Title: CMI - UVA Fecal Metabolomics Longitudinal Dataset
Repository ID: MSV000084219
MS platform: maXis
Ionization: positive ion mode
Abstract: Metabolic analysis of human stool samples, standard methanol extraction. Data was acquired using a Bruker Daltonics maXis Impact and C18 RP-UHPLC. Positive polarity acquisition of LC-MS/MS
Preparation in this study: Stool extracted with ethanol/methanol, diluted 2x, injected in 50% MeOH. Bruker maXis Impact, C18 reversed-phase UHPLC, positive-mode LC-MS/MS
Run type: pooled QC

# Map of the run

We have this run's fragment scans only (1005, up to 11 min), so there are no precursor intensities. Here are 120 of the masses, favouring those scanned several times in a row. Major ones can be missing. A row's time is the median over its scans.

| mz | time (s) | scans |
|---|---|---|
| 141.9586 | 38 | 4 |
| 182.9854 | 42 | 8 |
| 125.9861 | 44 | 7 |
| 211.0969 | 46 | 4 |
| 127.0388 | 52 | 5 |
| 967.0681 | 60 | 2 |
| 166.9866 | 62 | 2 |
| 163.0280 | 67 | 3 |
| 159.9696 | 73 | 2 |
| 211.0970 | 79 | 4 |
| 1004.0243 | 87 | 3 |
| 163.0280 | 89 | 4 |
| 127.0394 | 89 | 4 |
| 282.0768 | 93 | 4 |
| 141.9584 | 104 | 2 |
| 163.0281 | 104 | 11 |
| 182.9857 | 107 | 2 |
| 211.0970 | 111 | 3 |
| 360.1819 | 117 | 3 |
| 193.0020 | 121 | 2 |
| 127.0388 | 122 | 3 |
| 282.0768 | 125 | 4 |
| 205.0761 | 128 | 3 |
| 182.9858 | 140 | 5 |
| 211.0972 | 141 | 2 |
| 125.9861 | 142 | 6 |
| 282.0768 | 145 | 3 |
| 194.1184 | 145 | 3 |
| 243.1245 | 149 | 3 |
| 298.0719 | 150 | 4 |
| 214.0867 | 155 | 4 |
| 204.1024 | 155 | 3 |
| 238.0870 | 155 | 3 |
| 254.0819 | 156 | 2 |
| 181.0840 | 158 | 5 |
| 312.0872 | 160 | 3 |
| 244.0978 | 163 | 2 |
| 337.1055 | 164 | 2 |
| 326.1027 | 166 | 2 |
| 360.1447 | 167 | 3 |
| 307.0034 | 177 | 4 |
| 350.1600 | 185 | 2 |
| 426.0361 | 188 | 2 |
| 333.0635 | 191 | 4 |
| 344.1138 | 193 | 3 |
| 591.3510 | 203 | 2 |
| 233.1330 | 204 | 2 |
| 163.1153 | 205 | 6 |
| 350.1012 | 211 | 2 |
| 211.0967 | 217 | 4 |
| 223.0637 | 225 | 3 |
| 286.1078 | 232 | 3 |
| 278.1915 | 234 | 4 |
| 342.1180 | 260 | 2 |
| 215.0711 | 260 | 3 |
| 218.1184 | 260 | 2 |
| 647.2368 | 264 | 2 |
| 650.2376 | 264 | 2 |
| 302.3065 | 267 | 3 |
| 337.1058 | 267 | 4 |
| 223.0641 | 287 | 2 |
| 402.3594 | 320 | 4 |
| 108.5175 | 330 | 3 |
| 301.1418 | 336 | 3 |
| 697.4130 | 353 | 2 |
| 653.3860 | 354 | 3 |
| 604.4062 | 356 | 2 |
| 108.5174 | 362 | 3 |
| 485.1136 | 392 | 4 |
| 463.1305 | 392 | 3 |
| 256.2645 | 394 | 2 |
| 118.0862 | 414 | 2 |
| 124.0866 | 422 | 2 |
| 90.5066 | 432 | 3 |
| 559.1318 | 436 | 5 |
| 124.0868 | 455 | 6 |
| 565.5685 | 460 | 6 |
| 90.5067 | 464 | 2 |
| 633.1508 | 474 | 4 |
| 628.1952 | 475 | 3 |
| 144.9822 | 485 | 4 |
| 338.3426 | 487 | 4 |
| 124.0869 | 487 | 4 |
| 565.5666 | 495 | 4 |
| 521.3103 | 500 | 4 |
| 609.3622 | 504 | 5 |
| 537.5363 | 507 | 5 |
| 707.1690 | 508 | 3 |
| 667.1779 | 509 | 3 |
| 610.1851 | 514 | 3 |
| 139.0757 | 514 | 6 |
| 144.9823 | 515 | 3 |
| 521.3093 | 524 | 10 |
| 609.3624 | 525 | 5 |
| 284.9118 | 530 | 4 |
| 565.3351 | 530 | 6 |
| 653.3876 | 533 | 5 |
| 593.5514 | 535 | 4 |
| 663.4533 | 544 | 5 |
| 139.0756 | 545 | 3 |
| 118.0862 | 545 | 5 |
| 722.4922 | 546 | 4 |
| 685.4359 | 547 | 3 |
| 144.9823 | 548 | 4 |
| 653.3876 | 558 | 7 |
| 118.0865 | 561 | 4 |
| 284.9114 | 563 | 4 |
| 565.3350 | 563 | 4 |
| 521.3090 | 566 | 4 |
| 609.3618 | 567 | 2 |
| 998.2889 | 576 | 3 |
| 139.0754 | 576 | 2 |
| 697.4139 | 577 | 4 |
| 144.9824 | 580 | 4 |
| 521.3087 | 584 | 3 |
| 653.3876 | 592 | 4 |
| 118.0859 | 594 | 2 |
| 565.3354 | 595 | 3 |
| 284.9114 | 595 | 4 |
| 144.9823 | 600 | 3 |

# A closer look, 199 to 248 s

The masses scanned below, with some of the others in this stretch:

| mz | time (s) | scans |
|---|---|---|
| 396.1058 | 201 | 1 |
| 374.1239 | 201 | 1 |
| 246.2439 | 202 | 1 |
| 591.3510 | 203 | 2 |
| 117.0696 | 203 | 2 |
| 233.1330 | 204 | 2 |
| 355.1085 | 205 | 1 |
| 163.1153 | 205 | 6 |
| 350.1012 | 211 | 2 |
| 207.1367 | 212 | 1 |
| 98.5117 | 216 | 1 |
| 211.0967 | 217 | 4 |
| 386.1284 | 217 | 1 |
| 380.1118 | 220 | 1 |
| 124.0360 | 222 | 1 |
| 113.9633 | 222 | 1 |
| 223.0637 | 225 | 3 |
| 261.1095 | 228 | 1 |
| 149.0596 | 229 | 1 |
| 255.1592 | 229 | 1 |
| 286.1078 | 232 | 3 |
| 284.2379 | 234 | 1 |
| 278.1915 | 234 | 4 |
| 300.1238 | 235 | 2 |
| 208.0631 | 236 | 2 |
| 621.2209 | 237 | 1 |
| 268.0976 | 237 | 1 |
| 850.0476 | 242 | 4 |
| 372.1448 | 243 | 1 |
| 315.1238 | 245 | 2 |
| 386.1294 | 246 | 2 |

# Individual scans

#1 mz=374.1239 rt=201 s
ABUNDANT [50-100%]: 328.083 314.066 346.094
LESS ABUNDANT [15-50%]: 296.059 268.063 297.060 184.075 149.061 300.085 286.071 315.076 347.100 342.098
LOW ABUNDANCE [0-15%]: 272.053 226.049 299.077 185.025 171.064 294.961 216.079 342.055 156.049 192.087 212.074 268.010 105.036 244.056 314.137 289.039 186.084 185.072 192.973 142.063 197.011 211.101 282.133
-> Losses from the precursor: CH4O to 342.098, C2H6O to 328.083.

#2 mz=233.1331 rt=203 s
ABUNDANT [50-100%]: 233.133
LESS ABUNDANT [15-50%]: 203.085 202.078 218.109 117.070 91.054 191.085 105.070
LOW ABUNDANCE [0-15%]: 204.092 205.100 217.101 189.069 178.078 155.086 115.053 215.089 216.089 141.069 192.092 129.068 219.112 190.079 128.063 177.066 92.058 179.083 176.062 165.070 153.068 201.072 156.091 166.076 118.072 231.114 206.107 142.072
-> Ion formula C18H17+; adduct and structure open.
Annotated peaks:
233.133 = C18H17+ precursor
218.109 = C17H14+•
217.101 = C17H13+ loss of CH4
205.100 = C16H13+ loss of C2H4
203.085 = C16H11+ loss of C2H6
192.092 = C15H12+•
191.085 = C15H11+ loss of C3H6
189.069 = C15H9+ loss of C3H8
178.078 = C14H10+•
165.070 = C13H9+ loss of C5H8
155.086 = C12H11+ loss of C6H6
141.069 = C11H9+ loss of C7H8
117.070 = C9H9+ loss of C9H8
105.070 = C8H9+ loss of C10H8
91.054 = C7H7+ loss of C11H10

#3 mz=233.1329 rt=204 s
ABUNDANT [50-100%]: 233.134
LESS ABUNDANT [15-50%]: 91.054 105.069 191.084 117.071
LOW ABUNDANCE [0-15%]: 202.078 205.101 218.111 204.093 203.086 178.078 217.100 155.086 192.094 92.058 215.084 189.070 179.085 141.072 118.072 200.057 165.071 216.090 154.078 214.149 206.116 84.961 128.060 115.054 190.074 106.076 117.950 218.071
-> Ion formula C18H17+; adduct and structure open.
Annotated peaks:
233.134 = C18H17+ precursor
217.100 = C17H13+ loss of CH4
205.101 = C16H13+ loss of C2H4
204.093 = C16H12+•
203.086 = C16H11+ loss of C2H6
192.094 = C15H12+•
191.084 = C15H11+ loss of C3H6
189.070 = C15H9+ loss of C3H8
179.085 = C14H11+ loss of C4H6
178.078 = C14H10+•
165.071 = C13H9+ loss of C5H8
155.086 = C12H11+ loss of C6H6
115.054 = C9H7+ loss of C9H10
105.069 = C8H9+ loss of C10H8
91.054 = C7H7+ loss of C11H10

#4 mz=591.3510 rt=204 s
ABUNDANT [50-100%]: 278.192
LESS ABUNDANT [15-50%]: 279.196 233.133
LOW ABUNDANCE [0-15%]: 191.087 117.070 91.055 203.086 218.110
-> Small ions: 117.070 C9H9+, 91.055 C7H7+.

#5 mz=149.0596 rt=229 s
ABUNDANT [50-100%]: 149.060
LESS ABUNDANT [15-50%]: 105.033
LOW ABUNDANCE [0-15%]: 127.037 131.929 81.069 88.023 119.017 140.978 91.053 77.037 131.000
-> Ion C9H9O2+, likely [M+H]+ of C9H8O2; structure open.
Candidates for C9H8O2 [M+H]+, with the chance of each:
8% Vinyl benzoate, C=COC(=O)c1ccccc1
7% 2,4-benzodioxepine, C1=c2ccccc2=COCO1
3% 4,5-dihydrochromen-8-one, O=C1C=CCC2=C1OC=CC2
82% other
Annotated peaks:
149.060 = C9H9O2+ precursor
105.033 = C7H5O+ loss of C2H4O
91.053 = C7H7+ loss of C2H2O2

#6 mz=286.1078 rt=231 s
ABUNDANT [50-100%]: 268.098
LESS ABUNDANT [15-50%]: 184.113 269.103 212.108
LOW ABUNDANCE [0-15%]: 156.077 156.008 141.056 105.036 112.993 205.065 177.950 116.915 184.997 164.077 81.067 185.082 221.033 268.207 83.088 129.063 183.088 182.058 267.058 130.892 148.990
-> Ion C16H16NO4+, likely [M+H]+ of C16H15NO4; structure open. Class: Coumarins and derivatives.
Candidates for C16H15NO4 [M+H]+, with the chance of each:
50% Coumarin 343, O=C(O)c1cc2cc3c4c(c2oc1=O)CCCN4CCC3
50% other
Annotated peaks:
268.098 = C16H14NO3+ loss of H2O
212.108 = C14H14NO+ loss of C2H2O3
205.065 = C15H9O+
184.113 = C13H14N+ loss of C3H2O4

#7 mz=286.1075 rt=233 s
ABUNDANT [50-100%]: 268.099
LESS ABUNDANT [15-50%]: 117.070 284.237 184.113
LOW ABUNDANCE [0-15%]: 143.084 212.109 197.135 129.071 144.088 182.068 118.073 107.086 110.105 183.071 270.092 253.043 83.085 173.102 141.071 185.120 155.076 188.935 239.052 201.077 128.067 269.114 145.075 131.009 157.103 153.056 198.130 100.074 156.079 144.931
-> Ion C16H16NO4+, likely [M+H]+ of C16H15NO4; structure open.

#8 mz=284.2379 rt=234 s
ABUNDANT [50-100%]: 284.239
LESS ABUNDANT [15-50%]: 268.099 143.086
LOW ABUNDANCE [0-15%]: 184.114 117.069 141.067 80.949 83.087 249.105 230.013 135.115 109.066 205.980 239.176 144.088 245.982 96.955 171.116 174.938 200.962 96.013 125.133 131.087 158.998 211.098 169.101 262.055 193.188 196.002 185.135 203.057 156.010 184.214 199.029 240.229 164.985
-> Small ions: 169.101 C13H13+, 143.086 C11H11+, 125.133 C9H17+.

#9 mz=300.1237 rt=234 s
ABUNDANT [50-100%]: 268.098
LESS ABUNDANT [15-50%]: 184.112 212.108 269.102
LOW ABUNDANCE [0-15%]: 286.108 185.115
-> Ion C17H18NO4+, likely [M+H]+ of C17H17NO4; structure open. Class: Coumarins and derivatives.
Candidates for C17H17NO4 [M+H]+, with the chance of each:
20% COC(=O)c1cc2cc3c4c(c2oc1=O)CCCN4CCC3 (in silico)
80% other
Annotated peaks:
286.108 = C16H16NO4+ loss of CH2
268.098 = C16H14NO3+ loss of CH4O
212.108 = C14H14NO+ loss of C3H4O3
184.112 = C13H14N+ loss of C4H4O4

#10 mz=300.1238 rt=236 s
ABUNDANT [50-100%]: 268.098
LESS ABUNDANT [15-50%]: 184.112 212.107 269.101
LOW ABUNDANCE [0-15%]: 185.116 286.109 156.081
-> Ion C17H18NO4+, likely [M+H]+ of C17H17NO4; structure open. Class: Coumarins and derivatives.
Candidates for C17H17NO4 [M+H]+, with the chance of each:
20% COC(=O)c1cc2cc3c4c(c2oc1=O)CCCN4CCC3 (in silico)
80% other
Annotated peaks:
268.098 = C16H14NO3+ loss of CH4O
212.107 = C14H14NO+ loss of C3H4O3
184.112 = C13H14N+ loss of C4H4O4
156.081 = C11H10N+ loss of C6H8O4

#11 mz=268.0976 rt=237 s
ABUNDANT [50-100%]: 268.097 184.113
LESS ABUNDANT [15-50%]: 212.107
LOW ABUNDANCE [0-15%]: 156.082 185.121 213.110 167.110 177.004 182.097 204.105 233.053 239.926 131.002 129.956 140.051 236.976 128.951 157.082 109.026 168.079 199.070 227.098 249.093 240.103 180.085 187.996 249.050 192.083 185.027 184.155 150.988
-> Tentative composition C16H14NO3+. A better scan would help confirm this.
Candidates for C16H15NO4 [M+H-H2O]+, with the chance of each:
22% Coumarin 343, O=C(O)c1cc2cc3c4c(c2oc1=O)CCCN4CCC3
78% other
Annotated peaks:
268.097 = C16H14NO3+ precursor
240.103 = C15H14NO2+ loss of CO
212.107 = C14H14NO+ loss of C2O2
184.113 = C13H14N+ loss of C3O3
182.097 = C13H12N+ loss of C3H2O3

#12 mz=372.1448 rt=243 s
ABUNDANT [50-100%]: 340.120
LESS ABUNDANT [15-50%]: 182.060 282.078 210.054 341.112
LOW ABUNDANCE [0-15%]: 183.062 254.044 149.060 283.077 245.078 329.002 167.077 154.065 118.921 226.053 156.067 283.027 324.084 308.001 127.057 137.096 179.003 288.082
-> Tentative composition C20H22NO6+.
Annotated peaks:
340.120 = C19H18NO5+ loss of CH4O
283.077 = C20H11O2+
282.078 = C16H12NO4+ loss of C4H10O2
254.044 = C14H8NO4+ loss of C6H14O2
210.054 = C13H8NO2+ loss of C7H14O4
182.060 = C12H8NO+ loss of C8H14O5
154.065 = C11H8N+
149.060 = C9H9O2+
137.096 = C9H13O+

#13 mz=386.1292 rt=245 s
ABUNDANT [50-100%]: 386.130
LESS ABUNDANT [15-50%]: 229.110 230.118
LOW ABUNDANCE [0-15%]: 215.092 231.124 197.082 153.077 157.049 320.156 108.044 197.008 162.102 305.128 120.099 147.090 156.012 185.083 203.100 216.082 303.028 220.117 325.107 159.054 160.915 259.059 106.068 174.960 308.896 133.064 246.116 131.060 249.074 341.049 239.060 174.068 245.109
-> Ion C18H20N5O3S+, likely [M+H]+ of C18H19N5O3S; structure open.
Annotated peaks:
386.130 = C18H20N5O3S+ precursor
245.109 = C17H13N2+ loss of CH7N3O3S
230.118 = C14H16NO2+ loss of C4H4N4OS
216.082 = C16H10N+ loss of C2H10N4O3S
215.092 = C11H11N4O+ loss of C7H9NO2S
197.082 = C11H9N4+ loss of C7H11NO3S
185.083 = C10H9N4+
162.102 = C9H12N3+
159.054 = C9H7N2O+
156.012 = C6H6NO2S+
153.077 = C6H9N4O+
131.060 = C8H7N2+
108.044 = C6H6NO+
106.068 = C4H12NS+

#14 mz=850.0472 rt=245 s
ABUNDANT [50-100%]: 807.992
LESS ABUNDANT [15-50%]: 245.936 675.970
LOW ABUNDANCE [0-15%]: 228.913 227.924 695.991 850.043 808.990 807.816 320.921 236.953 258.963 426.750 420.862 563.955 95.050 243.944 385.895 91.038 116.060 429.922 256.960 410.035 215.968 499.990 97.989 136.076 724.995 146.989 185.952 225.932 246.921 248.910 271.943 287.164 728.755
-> Small ions: 136.076 C8H10NO+, 95.050 C6H7O+.

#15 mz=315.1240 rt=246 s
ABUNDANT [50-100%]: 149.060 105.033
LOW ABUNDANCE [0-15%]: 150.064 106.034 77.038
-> [M+H]+ of C18H18O5; best candidate, uncertain: Diethylene glycol dibenzoate, O=C(OCCOCCOC(=O)c1ccccc1)c1ccccc1. A better scan would help confirm this.
Candidates for C18H18O5 [M+H]+, with the chance of each:
55% Diethylene glycol dibenzoate, O=C(OCCOCCOC(=O)c1ccccc1)c1ccccc1
45% other
Annotated peaks:
149.060 = C9H9O2+ loss of C9H10O3
105.033 = C7H5O+
77.038 = C6H5+

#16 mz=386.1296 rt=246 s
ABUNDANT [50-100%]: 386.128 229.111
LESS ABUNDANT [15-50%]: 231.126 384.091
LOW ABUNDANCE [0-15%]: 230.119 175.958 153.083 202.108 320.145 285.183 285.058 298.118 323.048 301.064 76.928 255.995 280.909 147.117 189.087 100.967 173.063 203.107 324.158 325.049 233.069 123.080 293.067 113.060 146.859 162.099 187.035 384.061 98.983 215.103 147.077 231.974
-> Tentative composition C18H20N5O3S+. A better scan would help confirm this.

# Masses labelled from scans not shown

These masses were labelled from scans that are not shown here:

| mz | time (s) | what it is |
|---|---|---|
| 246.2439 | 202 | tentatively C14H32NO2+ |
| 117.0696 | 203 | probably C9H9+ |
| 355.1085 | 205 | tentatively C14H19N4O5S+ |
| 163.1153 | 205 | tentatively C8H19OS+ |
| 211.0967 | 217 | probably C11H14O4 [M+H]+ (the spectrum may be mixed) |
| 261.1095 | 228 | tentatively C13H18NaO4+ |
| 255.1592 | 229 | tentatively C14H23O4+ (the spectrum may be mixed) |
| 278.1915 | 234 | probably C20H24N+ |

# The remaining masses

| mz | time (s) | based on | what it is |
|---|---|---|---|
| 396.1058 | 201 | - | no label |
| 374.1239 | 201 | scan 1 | no label |
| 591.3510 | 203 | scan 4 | no label |
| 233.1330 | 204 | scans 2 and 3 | C18H17+ |
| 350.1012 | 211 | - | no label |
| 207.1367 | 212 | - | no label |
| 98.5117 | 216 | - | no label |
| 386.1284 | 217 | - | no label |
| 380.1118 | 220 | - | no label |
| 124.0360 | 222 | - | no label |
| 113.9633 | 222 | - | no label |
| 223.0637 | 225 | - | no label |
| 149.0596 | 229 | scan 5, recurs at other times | probably C9H8O2 [M+H]+ (perhaps background, or a peak's tail) |
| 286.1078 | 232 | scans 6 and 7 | probably C16H15NO4 [M+H]+ |
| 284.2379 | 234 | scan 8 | no label |
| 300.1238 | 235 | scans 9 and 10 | probably C17H17NO4 [M+H]+ |
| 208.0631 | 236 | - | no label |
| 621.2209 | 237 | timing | probably [2M+Na]+ of the molecule that gives 300.1238 (C17H17NO4) |
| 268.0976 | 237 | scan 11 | tentatively C16H14NO3+ |
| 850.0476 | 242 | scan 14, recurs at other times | no label (perhaps background, or a peak's tail) |
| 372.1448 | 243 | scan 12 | tentatively C20H22NO6+ |
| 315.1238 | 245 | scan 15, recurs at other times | tentatively Diethylene glycol dibenzoate, C18H18O5 [M+H]+, usually a lab contaminant (perhaps background, or a peak's tail) |
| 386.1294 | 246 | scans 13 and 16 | probably C18H19N5O3S [M+H]+ |

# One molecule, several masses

- At 235 s, 2 masses probably come from one molecule, C17H17NO4: 300.1238 [M+H]+ and 621.2209 [2M+Na]+.